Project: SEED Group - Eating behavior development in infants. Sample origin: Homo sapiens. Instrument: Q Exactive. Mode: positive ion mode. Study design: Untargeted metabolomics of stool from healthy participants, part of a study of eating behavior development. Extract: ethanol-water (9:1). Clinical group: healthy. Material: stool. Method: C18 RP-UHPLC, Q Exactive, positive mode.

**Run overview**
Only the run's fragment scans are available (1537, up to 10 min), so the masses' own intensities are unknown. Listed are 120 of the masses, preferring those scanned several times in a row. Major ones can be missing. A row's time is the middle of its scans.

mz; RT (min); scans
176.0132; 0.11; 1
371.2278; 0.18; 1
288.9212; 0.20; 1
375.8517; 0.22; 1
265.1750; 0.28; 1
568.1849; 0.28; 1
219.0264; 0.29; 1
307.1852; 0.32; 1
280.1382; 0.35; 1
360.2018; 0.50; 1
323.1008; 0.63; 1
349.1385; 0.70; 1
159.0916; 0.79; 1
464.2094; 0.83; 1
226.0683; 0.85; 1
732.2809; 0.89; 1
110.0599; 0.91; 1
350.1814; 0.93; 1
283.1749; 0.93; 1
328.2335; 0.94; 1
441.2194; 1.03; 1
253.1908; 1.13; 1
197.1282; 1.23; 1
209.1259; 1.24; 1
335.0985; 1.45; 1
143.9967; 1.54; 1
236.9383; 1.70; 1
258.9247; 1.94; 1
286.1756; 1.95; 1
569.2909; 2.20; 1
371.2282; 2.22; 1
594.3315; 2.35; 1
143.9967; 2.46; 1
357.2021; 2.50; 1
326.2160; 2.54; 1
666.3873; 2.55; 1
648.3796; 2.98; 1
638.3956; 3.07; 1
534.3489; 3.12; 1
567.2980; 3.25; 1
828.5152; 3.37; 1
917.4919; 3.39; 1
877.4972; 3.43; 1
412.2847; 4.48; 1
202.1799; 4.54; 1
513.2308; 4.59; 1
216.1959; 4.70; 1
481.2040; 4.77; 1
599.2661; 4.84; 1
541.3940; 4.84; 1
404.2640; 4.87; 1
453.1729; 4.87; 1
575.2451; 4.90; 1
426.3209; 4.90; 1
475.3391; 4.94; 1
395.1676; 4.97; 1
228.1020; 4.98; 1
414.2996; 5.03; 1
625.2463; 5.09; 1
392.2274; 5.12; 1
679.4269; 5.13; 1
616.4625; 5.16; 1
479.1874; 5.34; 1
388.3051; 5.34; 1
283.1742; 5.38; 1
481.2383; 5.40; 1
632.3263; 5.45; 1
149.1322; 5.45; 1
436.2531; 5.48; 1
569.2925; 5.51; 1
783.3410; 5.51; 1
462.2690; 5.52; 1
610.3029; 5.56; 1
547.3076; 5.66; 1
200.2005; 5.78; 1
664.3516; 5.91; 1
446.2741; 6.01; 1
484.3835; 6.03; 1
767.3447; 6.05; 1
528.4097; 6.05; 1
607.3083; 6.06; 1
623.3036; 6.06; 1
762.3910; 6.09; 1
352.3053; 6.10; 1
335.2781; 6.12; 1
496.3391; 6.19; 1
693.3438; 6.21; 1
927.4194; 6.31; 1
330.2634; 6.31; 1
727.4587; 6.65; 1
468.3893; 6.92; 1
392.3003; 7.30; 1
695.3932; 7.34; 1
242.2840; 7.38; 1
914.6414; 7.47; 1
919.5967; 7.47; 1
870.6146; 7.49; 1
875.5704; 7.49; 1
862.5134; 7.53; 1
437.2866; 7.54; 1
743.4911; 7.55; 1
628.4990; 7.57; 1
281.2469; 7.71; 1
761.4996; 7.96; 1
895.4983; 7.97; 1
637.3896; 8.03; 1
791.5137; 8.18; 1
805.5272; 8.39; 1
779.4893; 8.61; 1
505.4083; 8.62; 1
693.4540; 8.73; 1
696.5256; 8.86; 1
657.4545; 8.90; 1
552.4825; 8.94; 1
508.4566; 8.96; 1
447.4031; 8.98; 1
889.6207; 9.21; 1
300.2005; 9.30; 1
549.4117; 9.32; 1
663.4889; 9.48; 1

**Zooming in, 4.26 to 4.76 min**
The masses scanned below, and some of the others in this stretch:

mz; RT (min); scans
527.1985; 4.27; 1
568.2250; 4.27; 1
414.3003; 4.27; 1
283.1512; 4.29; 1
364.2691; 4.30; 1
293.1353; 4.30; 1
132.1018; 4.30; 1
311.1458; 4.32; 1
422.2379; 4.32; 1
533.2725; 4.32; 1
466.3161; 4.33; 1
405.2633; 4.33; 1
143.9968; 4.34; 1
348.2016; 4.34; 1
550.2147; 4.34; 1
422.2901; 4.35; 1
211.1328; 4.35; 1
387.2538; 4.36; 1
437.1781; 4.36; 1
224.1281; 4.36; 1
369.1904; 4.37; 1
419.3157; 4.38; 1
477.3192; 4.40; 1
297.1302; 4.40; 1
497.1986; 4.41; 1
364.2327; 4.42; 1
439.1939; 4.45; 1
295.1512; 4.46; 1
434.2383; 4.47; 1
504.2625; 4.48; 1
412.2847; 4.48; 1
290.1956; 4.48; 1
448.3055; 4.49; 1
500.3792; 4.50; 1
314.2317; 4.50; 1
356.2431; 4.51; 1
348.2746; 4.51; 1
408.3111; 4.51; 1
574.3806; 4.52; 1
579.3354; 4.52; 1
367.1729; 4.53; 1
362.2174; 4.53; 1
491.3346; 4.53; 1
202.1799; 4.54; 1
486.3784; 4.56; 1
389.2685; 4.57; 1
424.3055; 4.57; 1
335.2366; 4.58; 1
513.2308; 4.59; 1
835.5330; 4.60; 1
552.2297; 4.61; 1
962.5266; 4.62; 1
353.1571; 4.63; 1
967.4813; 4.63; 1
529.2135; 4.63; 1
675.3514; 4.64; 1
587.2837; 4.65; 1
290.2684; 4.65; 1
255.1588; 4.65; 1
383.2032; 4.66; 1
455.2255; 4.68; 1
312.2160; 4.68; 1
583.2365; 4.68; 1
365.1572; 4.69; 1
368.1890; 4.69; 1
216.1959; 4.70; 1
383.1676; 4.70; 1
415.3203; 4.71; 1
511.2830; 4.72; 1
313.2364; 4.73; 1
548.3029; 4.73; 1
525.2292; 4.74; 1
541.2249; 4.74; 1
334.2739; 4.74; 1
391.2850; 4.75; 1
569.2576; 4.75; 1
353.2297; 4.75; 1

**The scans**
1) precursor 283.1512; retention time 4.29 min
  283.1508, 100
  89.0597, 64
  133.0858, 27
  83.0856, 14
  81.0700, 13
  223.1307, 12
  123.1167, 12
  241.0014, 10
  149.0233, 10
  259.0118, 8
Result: Ion formula probably C13H24NaO5+.
Peaks:
- 81.0700 C6H9+
- 83.0856 C6H11+
- 89.0597 C4H9O2+ loss of C9H15NaO3
- 123.1167 C9H15+ loss of C4H9NaO5
- 223.1307 C11H20NaO3+ loss of C2H4O2
- 283.1508 precursor

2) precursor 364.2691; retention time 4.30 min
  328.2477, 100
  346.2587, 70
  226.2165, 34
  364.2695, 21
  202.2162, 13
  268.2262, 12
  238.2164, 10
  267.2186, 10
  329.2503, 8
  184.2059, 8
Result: Ion C18H38NO6+, likely [M+H]+ of C18H37NO6; structure open.
Peaks:
- 184.2059 C12H26N+ loss of C6H12O6
- 202.2162 C12H28NO+ loss of C6H10O5
- 226.2165 C14H28NO+ loss of C4H10O5
- 238.2164 C15H28NO+
- 268.2262 C16H30NO2+
- 328.2477 C18H34NO4+ loss of 2 H2O
- 346.2587 C18H36NO5+ loss of H2O
- 364.2695 precursor

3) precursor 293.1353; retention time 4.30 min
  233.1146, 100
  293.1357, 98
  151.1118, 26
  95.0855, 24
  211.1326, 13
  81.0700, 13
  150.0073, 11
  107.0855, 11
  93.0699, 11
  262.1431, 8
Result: Ion formula probably C14H22NaO5+.
Peaks:
- 81.0700 C6H9+
- 93.0699 C7H9+
- 95.0855 C7H11+ loss of C7H11NaO5
- 107.0855 C8H11+ loss of C6H11NaO5
- 151.1118 C10H15O+ loss of C4H7NaO4
- 211.1326 C12H19O3+ loss of C2H3NaO2
- 233.1146 C12H18NaO3+ loss of C2H4O2
- 293.1357 precursor

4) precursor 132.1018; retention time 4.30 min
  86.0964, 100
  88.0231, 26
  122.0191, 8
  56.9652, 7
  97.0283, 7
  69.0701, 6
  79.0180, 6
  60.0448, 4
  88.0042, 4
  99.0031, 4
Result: Tentatively Leucine, CC(C)CC(N)C(=O)O or a related isomer (C6H13NO2, [M+H]+). Likely class: Carboxylic acids and derivatives.
Peaks:
- 60.0448 C2H6NO+ loss of C4H8O
- 69.0701 C5H9+ loss of CH5NO2
- 86.0964 C5H12N+ loss of CH2O2

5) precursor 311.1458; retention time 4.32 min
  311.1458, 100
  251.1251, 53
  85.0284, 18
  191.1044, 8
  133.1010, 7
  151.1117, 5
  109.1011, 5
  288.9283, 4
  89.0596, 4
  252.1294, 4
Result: Ion formula probably C14H24NaO6+.
Peaks:
- 85.0284 C4H5O2+
- 89.0596 C4H9O2+
- 109.1011 C8H13+
- 151.1117 C10H15O+ loss of C4H9NaO5
- 191.1044 C10H16NaO2+ loss of C4H8O4
- 251.1251 C12H20NaO4+ loss of C2H4O2
- 311.1458 precursor

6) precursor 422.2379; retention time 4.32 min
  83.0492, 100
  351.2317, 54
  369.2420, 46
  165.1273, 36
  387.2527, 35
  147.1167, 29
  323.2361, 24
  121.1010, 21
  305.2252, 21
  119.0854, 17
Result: Ion C19H36NO9+, likely [M+NH4]+ of C19H32O9; structure open.
Peaks:
- 83.0492 C5H7O+
- 119.0854 C9H11+
- 121.1010 C9H13+
- 147.1167 C11H15+
- 165.1273 C11H17O+

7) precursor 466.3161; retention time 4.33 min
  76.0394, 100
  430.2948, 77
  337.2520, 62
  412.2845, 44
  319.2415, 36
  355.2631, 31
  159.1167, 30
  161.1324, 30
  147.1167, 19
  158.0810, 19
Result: Tentatively glycohyocholic acid, CC(CCC(=O)NCC(=O)O)C1CCC2C3C(O)C(O)C4CC(O)CCC4(C)C3CCC12C (C26H43NO6, [M+H]+).
Peaks:
- 76.0394 C2H6NO2+
- 147.1167 C11H15+
- 158.0810 C7H12NO3+
- 159.1167 C12H15+
- 161.1324 C12H17+
- 319.2415 C24H31+
- 337.2520 C24H33O+
- 355.2631 C24H35O2+
- 412.2845 C26H38NO3+ loss of 3 H2O
- 430.2948 C26H40NO4+ loss of 2 H2O
Ranked candidates for C26H43NO6 [M+H]+:
- 69% glycohyocholic acid, CC(CCC(=O)NCC(=O)O)C1CCC2C3C(O)C(O)C4CC(O)CCC4(C)C3CCC12C
- 31% something else

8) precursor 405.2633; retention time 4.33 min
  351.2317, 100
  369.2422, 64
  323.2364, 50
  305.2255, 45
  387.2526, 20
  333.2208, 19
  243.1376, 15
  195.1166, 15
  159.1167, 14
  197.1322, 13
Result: 3a-7,12-diketo-cholanic-acid, C24H36O5, [M+H]+, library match (level 2). SMILES CC(CCC(=O)O)C1CCC2C3C(=O)CC4CC(O)CCC4(C)C3CC(=O)C12C A positional isomer or stereoisomer could give the same spectrum.
Peaks:
- 159.1167 C12H15+
- 195.1166 C15H15+
- 197.1322 C15H17+
- 243.1376 C16H19O2+ loss of C8H18O3
- 305.2255 C23H29+
- 323.2364 C23H31O+
- 333.2208 C24H29O+
- 351.2317 C24H31O2+ loss of 3 H2O
- 369.2422 C24H33O3+ loss of 2 H2O
- 387.2526 C24H35O4+ loss of H2O

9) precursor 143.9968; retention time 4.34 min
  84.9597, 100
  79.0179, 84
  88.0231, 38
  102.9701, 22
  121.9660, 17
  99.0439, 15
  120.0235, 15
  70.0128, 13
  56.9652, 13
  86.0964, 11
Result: Reads as inorganic or metal-containing ion. This scan alone may not settle the call.

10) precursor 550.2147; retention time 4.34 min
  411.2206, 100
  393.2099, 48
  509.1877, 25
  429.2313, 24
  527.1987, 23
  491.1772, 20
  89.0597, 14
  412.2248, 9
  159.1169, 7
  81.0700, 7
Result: Fragments with one fitting formula: 159.1169 C12H15+, 89.0597 C4H9O2+, 81.0700 C6H9+. Formula: undetermined. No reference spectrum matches.

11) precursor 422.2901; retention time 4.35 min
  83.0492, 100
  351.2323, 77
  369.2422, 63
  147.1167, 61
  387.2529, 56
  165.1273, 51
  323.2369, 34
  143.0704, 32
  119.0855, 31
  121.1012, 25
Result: Elutes with scan 8, and together they fit one molecule, C24H36O5, as [M+H]+ there and [M+NH4]+ here. Tentatively 3a-7,12-diketo-cholanic-acid, CC(CCC(=O)O)C1CCC2C3C(=O)CC4CC(O)CCC4(C)C3CC(=O)C12C or a related isomer (C24H36O5, [M+NH4]+).
Peaks:
- 83.0492 C5H7O+
- 119.0855 C9H11+
- 121.1012 C9H13+
- 143.0704 C7H11O3+
- 147.1167 C11H15+
- 165.1273 C11H17O+
- 323.2369 C23H31O+
- 351.2323 C24H31O2+
- 369.2422 C24H33O3+ loss of 2 H2O + NH3
- 387.2529 C24H35O4+ loss of H2O + NH3
Ranked candidates for C24H36O5 [M+NH4]+:
- 18% 3a-7,12-diketo-cholanic-acid, CC(CCC(=O)O)C1CCC2C3C(=O)CC4CC(O)CCC4(C)C3CC(=O)C12C
- 4% 3alpha,11-Dihydroxy-12-oxo-5beta-chol-9(11)-en-24-oic Acid, CC(CCC(=O)O)C1CCC2C3CCC4CC(O)CCC4(C)C3=C(O)C(=O)C12C
- 78% something else

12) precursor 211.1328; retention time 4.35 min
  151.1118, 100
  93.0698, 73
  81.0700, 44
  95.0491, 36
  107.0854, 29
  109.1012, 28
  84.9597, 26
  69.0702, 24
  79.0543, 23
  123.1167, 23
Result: Precursor loses C2H4O2 to 151.1118. Fragments with one fitting formula: 151.1118 C10H15O+, 123.1167 C9H15+, 109.1012 C8H13+, 107.0854 C8H11+, 95.0491 C6H7O+, 93.0698 C7H9+, 81.0700 C6H9+, 79.0543 C6H7+, 69.0702 C5H9+. Formula: undetermined. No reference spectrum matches.

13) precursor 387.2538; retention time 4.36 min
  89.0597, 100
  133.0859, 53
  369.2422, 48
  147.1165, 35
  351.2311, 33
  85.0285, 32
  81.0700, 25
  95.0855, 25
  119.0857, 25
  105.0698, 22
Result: Comes out with scan 8, and together they fit one molecule, C24H36O5, as [M+H]+ there and [M+H-H2O]+ here. The ion is then C24H35O4+.
Peaks:
- 81.0700 C6H9+
- 85.0285 C4H5O2+
- 95.0855 C7H11+
- 105.0698 C8H9+
- 119.0857 C9H11+
- 147.1165 C11H15+
- 351.2311 C24H31O2+ loss of 2 H2O
- 369.2422 C24H33O3+ loss of H2O

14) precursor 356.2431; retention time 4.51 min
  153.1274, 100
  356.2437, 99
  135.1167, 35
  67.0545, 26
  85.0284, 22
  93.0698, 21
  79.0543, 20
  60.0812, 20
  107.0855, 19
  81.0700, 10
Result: Ion C19H34NO5+, likely [M+H]+ of C19H33NO5; structure open.
Peaks:
- 60.0812 C3H10N+
- 67.0545 C5H7+
- 79.0543 C6H7+
- 81.0700 C6H9+
- 85.0284 C4H5O2+
- 93.0698 C7H9+
- 107.0855 C8H11+
- 135.1167 C10H15+
- 153.1274 C10H17O+
- 356.2437 precursor

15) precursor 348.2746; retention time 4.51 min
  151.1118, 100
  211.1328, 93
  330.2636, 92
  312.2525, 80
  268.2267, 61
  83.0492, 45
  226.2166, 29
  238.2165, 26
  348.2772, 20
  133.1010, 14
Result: Ion C18H38NO5+, likely [M+H]+ of C18H37NO5; structure open.
Peaks:
- 83.0492 C5H7O+
- 151.1118 C10H15O+
- 226.2166 C14H28NO+ loss of C4H10O4
- 238.2165 C15H28NO+
- 268.2267 C16H30NO2+
- 312.2525 C18H34NO3+ loss of 2 H2O
- 330.2636 C18H36NO4+ loss of H2O
- 348.2772 precursor

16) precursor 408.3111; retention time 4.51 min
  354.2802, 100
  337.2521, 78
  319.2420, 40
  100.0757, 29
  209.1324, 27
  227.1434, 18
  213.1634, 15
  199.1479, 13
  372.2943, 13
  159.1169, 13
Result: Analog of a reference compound (CC(CCC(=O)OCCN)C1CCC2C3C(O)CC4CC(O)CCC4(C)C3CC(O)C12C); mass difference -44.0262, -C2H4O. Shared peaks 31, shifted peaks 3. Ion C24H42NO4+, neutral C24H41NO4. The link is tentative.
Peaks:
- 100.0757 C5H10NO+
- 159.1169 C12H15+
- 199.1479 C15H19+
- 209.1324 C16H17+
- 213.1634 C16H21+
- 319.2420 C24H31+
- 337.2521 C24H33O+
- 354.2802 C24H36NO+ loss of 3 H2O

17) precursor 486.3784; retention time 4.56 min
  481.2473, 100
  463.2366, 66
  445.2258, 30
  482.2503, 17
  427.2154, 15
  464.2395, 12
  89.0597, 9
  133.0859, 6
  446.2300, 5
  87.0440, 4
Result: The ion is C27H52NO6+. This scan alone may not settle the call. Much of the strong signal is not assigned to this ion.

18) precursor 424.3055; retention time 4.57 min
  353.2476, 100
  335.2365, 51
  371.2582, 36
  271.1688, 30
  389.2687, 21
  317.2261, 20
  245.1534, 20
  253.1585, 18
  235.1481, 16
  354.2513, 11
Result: Tentatively 7-Ketodeoxycholic acid, CC(CCC(=O)O)C1CCC2C3C(=O)CC4CC(O)CCC4(C)C3CC(O)C12C (C24H38O5, [M+NH4]+). Likely class: Steroids and steroid derivatives.
Peaks:
- 335.2365 C24H31O+
- 353.2476 C24H33O2+
- 371.2582 C24H35O3+ loss of 2 H2O + NH3
- 389.2687 C24H37O4+ loss of H2O + NH3
Ranked candidates for C24H38O5 [M+NH4]+:
- 67% 7-Ketodeoxycholic acid, CC(CCC(=O)O)C1CCC2C3C(=O)CC4CC(O)CCC4(C)C3CC(O)C12C
- 33% something else

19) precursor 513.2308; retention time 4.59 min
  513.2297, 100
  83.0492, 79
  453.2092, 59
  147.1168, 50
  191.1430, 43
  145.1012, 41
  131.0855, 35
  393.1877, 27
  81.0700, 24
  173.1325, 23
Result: Ion C23H38NaO11+, likely [M+Na]+ of C23H38O11; structure open. This ion alone may not settle the call.
Peaks:
- 81.0700 C6H9+
- 83.0492 C5H7O+
- 131.0855 C10H11+
- 145.1012 C11H13+
- 147.1168 C11H15+
- 173.1325 C13H17+
- 191.1430 C13H19O+
- 393.1877 C19H30NaO7+ loss of C4H8O4
- 453.2092 C21H34NaO9+ loss of C2H4O2
- 513.2297 precursor

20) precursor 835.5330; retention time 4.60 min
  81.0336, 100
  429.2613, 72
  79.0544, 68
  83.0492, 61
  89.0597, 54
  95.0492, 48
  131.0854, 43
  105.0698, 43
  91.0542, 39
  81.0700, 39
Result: Elutes with scan 18, and the two masses fit one molecule, C24H38O5, as [M+NH4]+ there and [2M+Na]+ here. So this ion is probably C48H76NaO10+.
Peaks:
- 79.0544 C6H7+
- 81.0336 C5H5O+
- 81.0700 C6H9+
- 83.0492 C5H7O+
- 91.0542 C7H7+
- 95.0492 C6H7O+
- 105.0698 C8H9+
- 131.0854 C10H11+
- 429.2613 C24H38NaO5+

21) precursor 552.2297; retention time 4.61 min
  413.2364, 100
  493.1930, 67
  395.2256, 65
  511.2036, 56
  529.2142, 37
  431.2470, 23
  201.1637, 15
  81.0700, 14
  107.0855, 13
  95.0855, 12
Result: Fragments with one fitting formula: 107.0855 C8H11+, 95.0855 C7H11+, 81.0700 C6H9+. Tentative formulas, best first: C23H38NO14+, score 0.23. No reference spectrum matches.

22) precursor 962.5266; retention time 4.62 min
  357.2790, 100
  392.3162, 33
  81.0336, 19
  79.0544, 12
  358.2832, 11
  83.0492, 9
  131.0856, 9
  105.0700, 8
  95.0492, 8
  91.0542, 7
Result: Tentatively CC(CCC(=O)O)C1CCC2C3CCC4CC(OS(=O)(=O)O)CCC4(C)C3CC(O)C12C or a related isomer (C24H40O7S, [2M+NH4]+). This ion alone may not settle the call.
Peaks:
- 79.0544 C6H7+
- 81.0336 C5H5O+
- 83.0492 C5H7O+
- 91.0542 C7H7+
- 95.0492 C6H7O+
- 105.0700 C8H9+
- 131.0856 C10H11+
- 357.2790 C24H37O2+
- 392.3162 C24H42NO3+

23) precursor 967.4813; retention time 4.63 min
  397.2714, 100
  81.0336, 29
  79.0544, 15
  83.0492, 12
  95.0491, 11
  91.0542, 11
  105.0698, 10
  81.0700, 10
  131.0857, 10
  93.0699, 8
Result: Comes out with scan 22, and the two masses fit one molecule, C24H40O7S, as [2M+NH4]+ there and [2M+Na]+ here. Without that clue: Fragments with one fitting formula: 131.0857 C10H11+, 105.0698 C8H9+, 95.0491 C6H7O+, 93.0699 C7H9+, 91.0542 C7H7+, 83.0492 C5H7O+, 81.0700 C6H9+, 81.0336 C5H5O+, 79.0544 C6H7+. Formula: undetermined. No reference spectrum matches.

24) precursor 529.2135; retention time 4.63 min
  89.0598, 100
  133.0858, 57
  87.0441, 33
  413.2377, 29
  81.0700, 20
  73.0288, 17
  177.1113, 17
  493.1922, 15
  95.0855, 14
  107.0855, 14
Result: Precursor loses 2 H2O to 493.1922. Tentative formulas, best first: C21H37O15+, score 0.67; C22H33N4O11+, score 0.11. Top candidate: [M+H]+ of C21H36O15. If C21H37O15+: peaks explained: 493.1922 C21H33O13+, 413.2377 C18H37O10+, 177.1113 C8H17O4+, 107.0855 C8H11+, 95.0855 C7H11+, 89.0598 C4H9O2+, 87.0441 C4H7O2+, 81.0700 C6H9+, 73.0288 C3H5O2+. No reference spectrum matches.

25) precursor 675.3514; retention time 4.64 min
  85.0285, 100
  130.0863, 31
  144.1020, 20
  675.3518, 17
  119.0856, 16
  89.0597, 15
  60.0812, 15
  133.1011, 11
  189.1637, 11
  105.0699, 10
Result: Fragments with one fitting formula: 144.1020 C7H14NO2+, 130.0863 C6H12NO2+, 119.0856 C9H11+, 105.0699 C8H9+, 89.0597 C4H9O2+, 85.0285 C4H5O2+, 60.0812 C3H10N+. Often a marker: 89.0597 (polyethylene glycol unit), 85.0285 (the acylcarnitine marker); isomers are possible. Formula: undetermined. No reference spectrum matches.

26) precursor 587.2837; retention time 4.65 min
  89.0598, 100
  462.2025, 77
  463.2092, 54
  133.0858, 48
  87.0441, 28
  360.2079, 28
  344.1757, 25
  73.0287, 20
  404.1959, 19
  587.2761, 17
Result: Ion C33H39N4O6+, likely [M+H]+ of C33H38N4O6; structure open. Likely class: Tetrapyrroles and derivatives. This scan alone may not settle the call.
Peaks:
- 73.0287 C3H5O2+
- 87.0441 C4H7O2+
- 344.1757 C22H22N3O+
- 360.2079 C23H26N3O+
- 404.1959 C24H26N3O3+ loss of C9H13NO3
- 462.2025 C26H28N3O5+ loss of C7H11NO

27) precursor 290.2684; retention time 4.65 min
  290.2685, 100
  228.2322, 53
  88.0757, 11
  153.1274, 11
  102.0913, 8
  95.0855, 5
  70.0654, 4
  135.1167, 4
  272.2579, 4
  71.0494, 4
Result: The ion is C16H36NO3+.
Peaks:
- 70.0654 C4H8N+
- 71.0494 C4H7O+
- 88.0757 C4H10NO+
- 95.0855 C7H11+
- 102.0913 C5H12NO+ loss of C11H24O2
- 135.1167 C10H15+
- 153.1274 C10H17O+
- 228.2322 C14H30NO+ loss of C2H6O2
- 272.2579 C16H34NO2+ loss of H2O
- 290.2685 precursor

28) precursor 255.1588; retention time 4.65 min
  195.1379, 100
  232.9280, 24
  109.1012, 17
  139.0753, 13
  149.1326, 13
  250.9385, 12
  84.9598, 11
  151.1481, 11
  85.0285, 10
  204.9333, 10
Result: Ion C14H23O4+, likely [M+H]+ of C14H22O4; structure open.
Peaks:
- 85.0285 C4H5O2+ loss of C10H18O2
- 109.1012 C8H13+ loss of C6H10O4
- 139.0753 C8H11O2+ loss of C6H12O2
- 149.1326 C11H17+ loss of C3H6O4
- 151.1481 C11H19+ loss of C3H4O4
- 195.1379 C12H19O2+ loss of C2H4O2

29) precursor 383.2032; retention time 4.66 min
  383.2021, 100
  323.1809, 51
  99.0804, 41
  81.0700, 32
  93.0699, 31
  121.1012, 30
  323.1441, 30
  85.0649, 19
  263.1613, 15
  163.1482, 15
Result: Ion C18H32NaO7+, likely [M+Na]+ of C18H32O7; structure open.
Peaks:
- 81.0700 C6H9+
- 85.0649 C5H9O+
- 93.0699 C7H9+
- 99.0804 C6H11O+
- 121.1012 C9H13+
- 163.1482 C12H19+
- 263.1613 C14H24NaO3+ loss of C4H8O4
- 383.2021 precursor

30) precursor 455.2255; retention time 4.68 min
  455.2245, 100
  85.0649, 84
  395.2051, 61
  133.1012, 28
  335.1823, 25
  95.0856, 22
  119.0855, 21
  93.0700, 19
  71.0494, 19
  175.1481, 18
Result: Ion C21H36NaO9+, likely [M+Na]+ of C21H36O9; structure open.
Peaks:
- 71.0494 C4H7O+
- 85.0649 C5H9O+
- 93.0700 C7H9+
- 95.0856 C7H11+
- 119.0855 C9H11+
- 175.1481 C13H19+
- 335.1823 C17H28NaO5+ loss of C4H8O4
- 455.2245 precursor

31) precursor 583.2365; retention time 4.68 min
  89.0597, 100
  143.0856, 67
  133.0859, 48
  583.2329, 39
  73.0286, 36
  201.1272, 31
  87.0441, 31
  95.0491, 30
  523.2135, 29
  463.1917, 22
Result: Ion formula probably C26H40NaO13+. This scan alone may not settle the call.
Peaks:
- 73.0286 C3H5O2+
- 87.0441 C4H7O2+
- 89.0597 C4H9O2+
- 95.0491 C6H7O+
- 143.0856 C11H11+
- 201.1272 C14H17O+
- 463.1917 C22H32NaO9+ loss of C4H8O4
- 523.2135 C24H36NaO11+ loss of C2H4O2
- 583.2329 precursor

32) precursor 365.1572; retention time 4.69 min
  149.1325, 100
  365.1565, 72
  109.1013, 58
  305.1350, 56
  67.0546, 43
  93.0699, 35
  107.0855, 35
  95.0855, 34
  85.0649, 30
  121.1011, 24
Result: Ion C17H26NaO7+, likely [M+Na]+ of C17H26O7; structure open.
Peaks:
- 67.0546 C5H7+
- 85.0649 C5H9O+
- 93.0699 C7H9+
- 95.0855 C7H11+
- 107.0855 C8H11+
- 109.1013 C8H13+
- 121.1011 C9H13+
- 149.1325 C11H17+
- 305.1350 C15H22NaO5+ loss of C2H4O2
- 365.1565 precursor

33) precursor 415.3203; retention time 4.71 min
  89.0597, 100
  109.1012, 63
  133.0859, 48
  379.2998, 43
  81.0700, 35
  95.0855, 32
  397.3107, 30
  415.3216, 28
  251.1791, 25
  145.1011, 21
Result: Ion C27H43O3+, likely [M+H]+ of C27H42O3; structure open.
Peaks:
- 81.0700 C6H9+
- 95.0855 C7H11+
- 109.1012 C8H13+
- 145.1011 C11H13+
- 379.2998 C27H39O+ loss of 2 H2O
- 397.3107 C27H41O2+ loss of H2O
- 415.3216 precursor

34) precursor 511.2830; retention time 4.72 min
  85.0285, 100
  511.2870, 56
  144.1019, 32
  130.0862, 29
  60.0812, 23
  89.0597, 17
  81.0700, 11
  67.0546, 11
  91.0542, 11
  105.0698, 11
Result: Tentative formulas, best first: C26H43N2O6S+, score 0.68. If C26H43N2O6S+: assigned product ions: 144.1019 C7H14NO2+, 130.0862 C6H12NO2+, 105.0698 C8H9+, 91.0542 C7H7+, 85.0285 C4H5O2+, 81.0700 C6H9+, 67.0546 C5H7+, 60.0812 C3H10N+. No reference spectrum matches.

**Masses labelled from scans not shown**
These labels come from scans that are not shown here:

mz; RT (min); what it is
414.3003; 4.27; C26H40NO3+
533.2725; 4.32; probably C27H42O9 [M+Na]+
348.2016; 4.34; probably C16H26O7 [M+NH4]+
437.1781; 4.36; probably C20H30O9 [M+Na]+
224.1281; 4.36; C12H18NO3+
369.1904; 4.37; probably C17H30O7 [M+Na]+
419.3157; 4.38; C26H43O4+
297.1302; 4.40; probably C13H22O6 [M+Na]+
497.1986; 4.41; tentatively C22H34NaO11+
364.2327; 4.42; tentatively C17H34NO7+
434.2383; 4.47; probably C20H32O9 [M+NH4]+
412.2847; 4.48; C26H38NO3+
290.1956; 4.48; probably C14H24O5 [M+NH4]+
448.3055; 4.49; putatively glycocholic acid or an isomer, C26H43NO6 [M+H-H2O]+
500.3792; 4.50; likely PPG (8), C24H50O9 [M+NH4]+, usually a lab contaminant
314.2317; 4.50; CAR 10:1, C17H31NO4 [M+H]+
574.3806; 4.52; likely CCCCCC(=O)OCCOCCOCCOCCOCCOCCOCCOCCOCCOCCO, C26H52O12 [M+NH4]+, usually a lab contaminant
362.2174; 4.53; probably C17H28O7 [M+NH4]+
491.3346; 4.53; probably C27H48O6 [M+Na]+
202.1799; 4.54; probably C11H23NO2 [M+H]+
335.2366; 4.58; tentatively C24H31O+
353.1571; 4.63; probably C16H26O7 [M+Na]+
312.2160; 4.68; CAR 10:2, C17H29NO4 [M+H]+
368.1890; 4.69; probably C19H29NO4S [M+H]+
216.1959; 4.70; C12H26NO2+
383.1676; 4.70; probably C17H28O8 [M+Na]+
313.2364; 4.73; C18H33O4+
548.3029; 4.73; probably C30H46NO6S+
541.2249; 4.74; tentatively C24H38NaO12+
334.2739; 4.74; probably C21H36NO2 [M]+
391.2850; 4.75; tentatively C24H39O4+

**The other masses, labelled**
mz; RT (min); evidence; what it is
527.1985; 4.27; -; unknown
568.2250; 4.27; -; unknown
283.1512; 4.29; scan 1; tentatively C13H24NaO5+
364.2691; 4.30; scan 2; probably C18H37NO6 [M+H]+
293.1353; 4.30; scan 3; tentatively C14H22NaO5+
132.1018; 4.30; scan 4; tentatively Leucine or an isomer, C6H13NO2 [M+H]+
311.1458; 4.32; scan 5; tentatively C14H24NaO6+
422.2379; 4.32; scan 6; probably C19H32O9 [M+NH4]+
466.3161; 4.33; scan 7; tentatively glycohyocholic acid, C26H43NO6 [M+H]+
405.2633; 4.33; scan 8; putatively 3a-7,12-diketo-cholanic-acid, C24H36O5 [M+H]+
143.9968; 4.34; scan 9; probably an inorganic or metal-containing ion
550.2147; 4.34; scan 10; unknown
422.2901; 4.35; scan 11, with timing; probably [M+NH4]+ of the molecule that gives 405.2633 (putatively 3a-7,12-diketo-cholanic-acid)
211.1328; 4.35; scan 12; unknown
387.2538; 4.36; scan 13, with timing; probably [M+H-H2O]+ of the molecule that gives 405.2633 (putatively 3a-7,12-diketo-cholanic-acid)
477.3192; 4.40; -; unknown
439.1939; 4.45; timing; probably [M+Na]+ of the molecule that gives 434.2383 (C20H32O9)
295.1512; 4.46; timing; probably [M+Na]+ of the molecule that gives 290.1956 (C14H24O5)
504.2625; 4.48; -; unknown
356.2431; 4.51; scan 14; probably C19H33NO5 [M+H]+
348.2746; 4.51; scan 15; probably C18H37NO5 [M+H]+
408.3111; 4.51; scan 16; C24H42NO4+
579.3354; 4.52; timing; probably [M+Na]+ of the molecule that gives 574.3806 (likely CCCCCC(=O)OCCOCCOCCOCCOCCOCCOCCOCCOCCOCCO), usually a lab contaminant
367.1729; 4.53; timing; probably [M+Na]+ of the molecule that gives 362.2174 (C17H28O7)
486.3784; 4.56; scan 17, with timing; probably [M+NH4]+ of the molecule that gives 491.3346 (C27H48O6)
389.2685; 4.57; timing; probably [M+H-H2O]+ of the molecule that gives 424.3055 (tentatively 7-Ketodeoxycholic acid)
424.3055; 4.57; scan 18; tentatively 7-Ketodeoxycholic acid, C24H38O5 [M+NH4]+
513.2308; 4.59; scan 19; probably C23H38O11 [M+Na]+
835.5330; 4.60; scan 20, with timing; probably [2M+Na]+ of the molecule that gives 424.3055 (tentatively 7-Ketodeoxycholic acid)
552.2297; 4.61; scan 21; unknown
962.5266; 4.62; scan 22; tentatively CC(CCC(=O)O)C1CCC2C3CCC4CC(OS(=O)(=O)O)CCC4(C)C3CC(O)C12C or an isomer, C24H40O7S [2M+NH4]+
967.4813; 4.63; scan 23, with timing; probably [2M+Na]+ of the molecule that gives 962.5266 (C24H40O7S)
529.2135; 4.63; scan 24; unknown
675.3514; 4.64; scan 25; unknown
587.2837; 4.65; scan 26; probably C33H38N4O6 [M+H]+
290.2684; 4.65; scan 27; C16H36NO3+
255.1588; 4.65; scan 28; probably C14H22O4 [M+H]+
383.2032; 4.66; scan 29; probably C18H32O7 [M+Na]+
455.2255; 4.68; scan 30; probably C21H36O9 [M+Na]+
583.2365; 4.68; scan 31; tentatively C26H40NaO13+
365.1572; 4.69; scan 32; probably C17H26O7 [M+Na]+
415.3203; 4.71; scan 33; probably C27H42O3 [M+H]+
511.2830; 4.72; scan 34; unknown
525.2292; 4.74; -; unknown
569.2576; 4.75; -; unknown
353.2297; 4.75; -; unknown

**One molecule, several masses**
- At 4.33 min, 3 masses probably come from one molecule, putatively 3a-7,12-diketo-cholanic-acid (C24H36O5): 405.2633 [M+H]+, 422.2901 [M+NH4]+ and 387.2538 [M+H-H2O]+.
- At 4.47 min, 2 masses probably come from one molecule, C20H32O9: 434.2383 [M+NH4]+ and 439.1939 [M+Na]+.
- At 4.48 min, 2 masses probably come from one molecule, C14H24O5: 290.1956 [M+NH4]+ and 295.1512 [M+Na]+.
- At 4.52 min, 2 masses probably come from one molecule, likely CCCCCC(=O)OCCOCCOCCOCCOCCOCCOCCOCCOCCOCCO (C26H52O12), usually a lab contaminant: 574.3806 [M+NH4]+ and 579.3354 [M+Na]+.
- At 4.53 min, 2 masses probably come from one molecule, C17H28O7: 362.2174 [M+NH4]+ and 367.1729 [M+Na]+.
- At 4.53 min, 2 masses probably come from one molecule, C27H48O6: 491.3346 [M+Na]+ and 486.3784 [M+NH4]+.
- At 4.57 min, 3 masses probably come from one molecule, tentatively 7-Ketodeoxycholic acid (C24H38O5): 424.3055 [M+NH4]+, 389.2685 [M+H-H2O]+ and 835.5330 [2M+Na]+.
- At 4.62 min, 2 masses probably come from one molecule, tentatively CC(CCC(=O)O)C1CCC2C3CCC4CC(OS(=O)(=O)O)CCC4(C)C3CC(O)C12C or an isomer (C24H40O7S): 962.5266 [2M+NH4]+ and 967.4813 [2M+Na]+.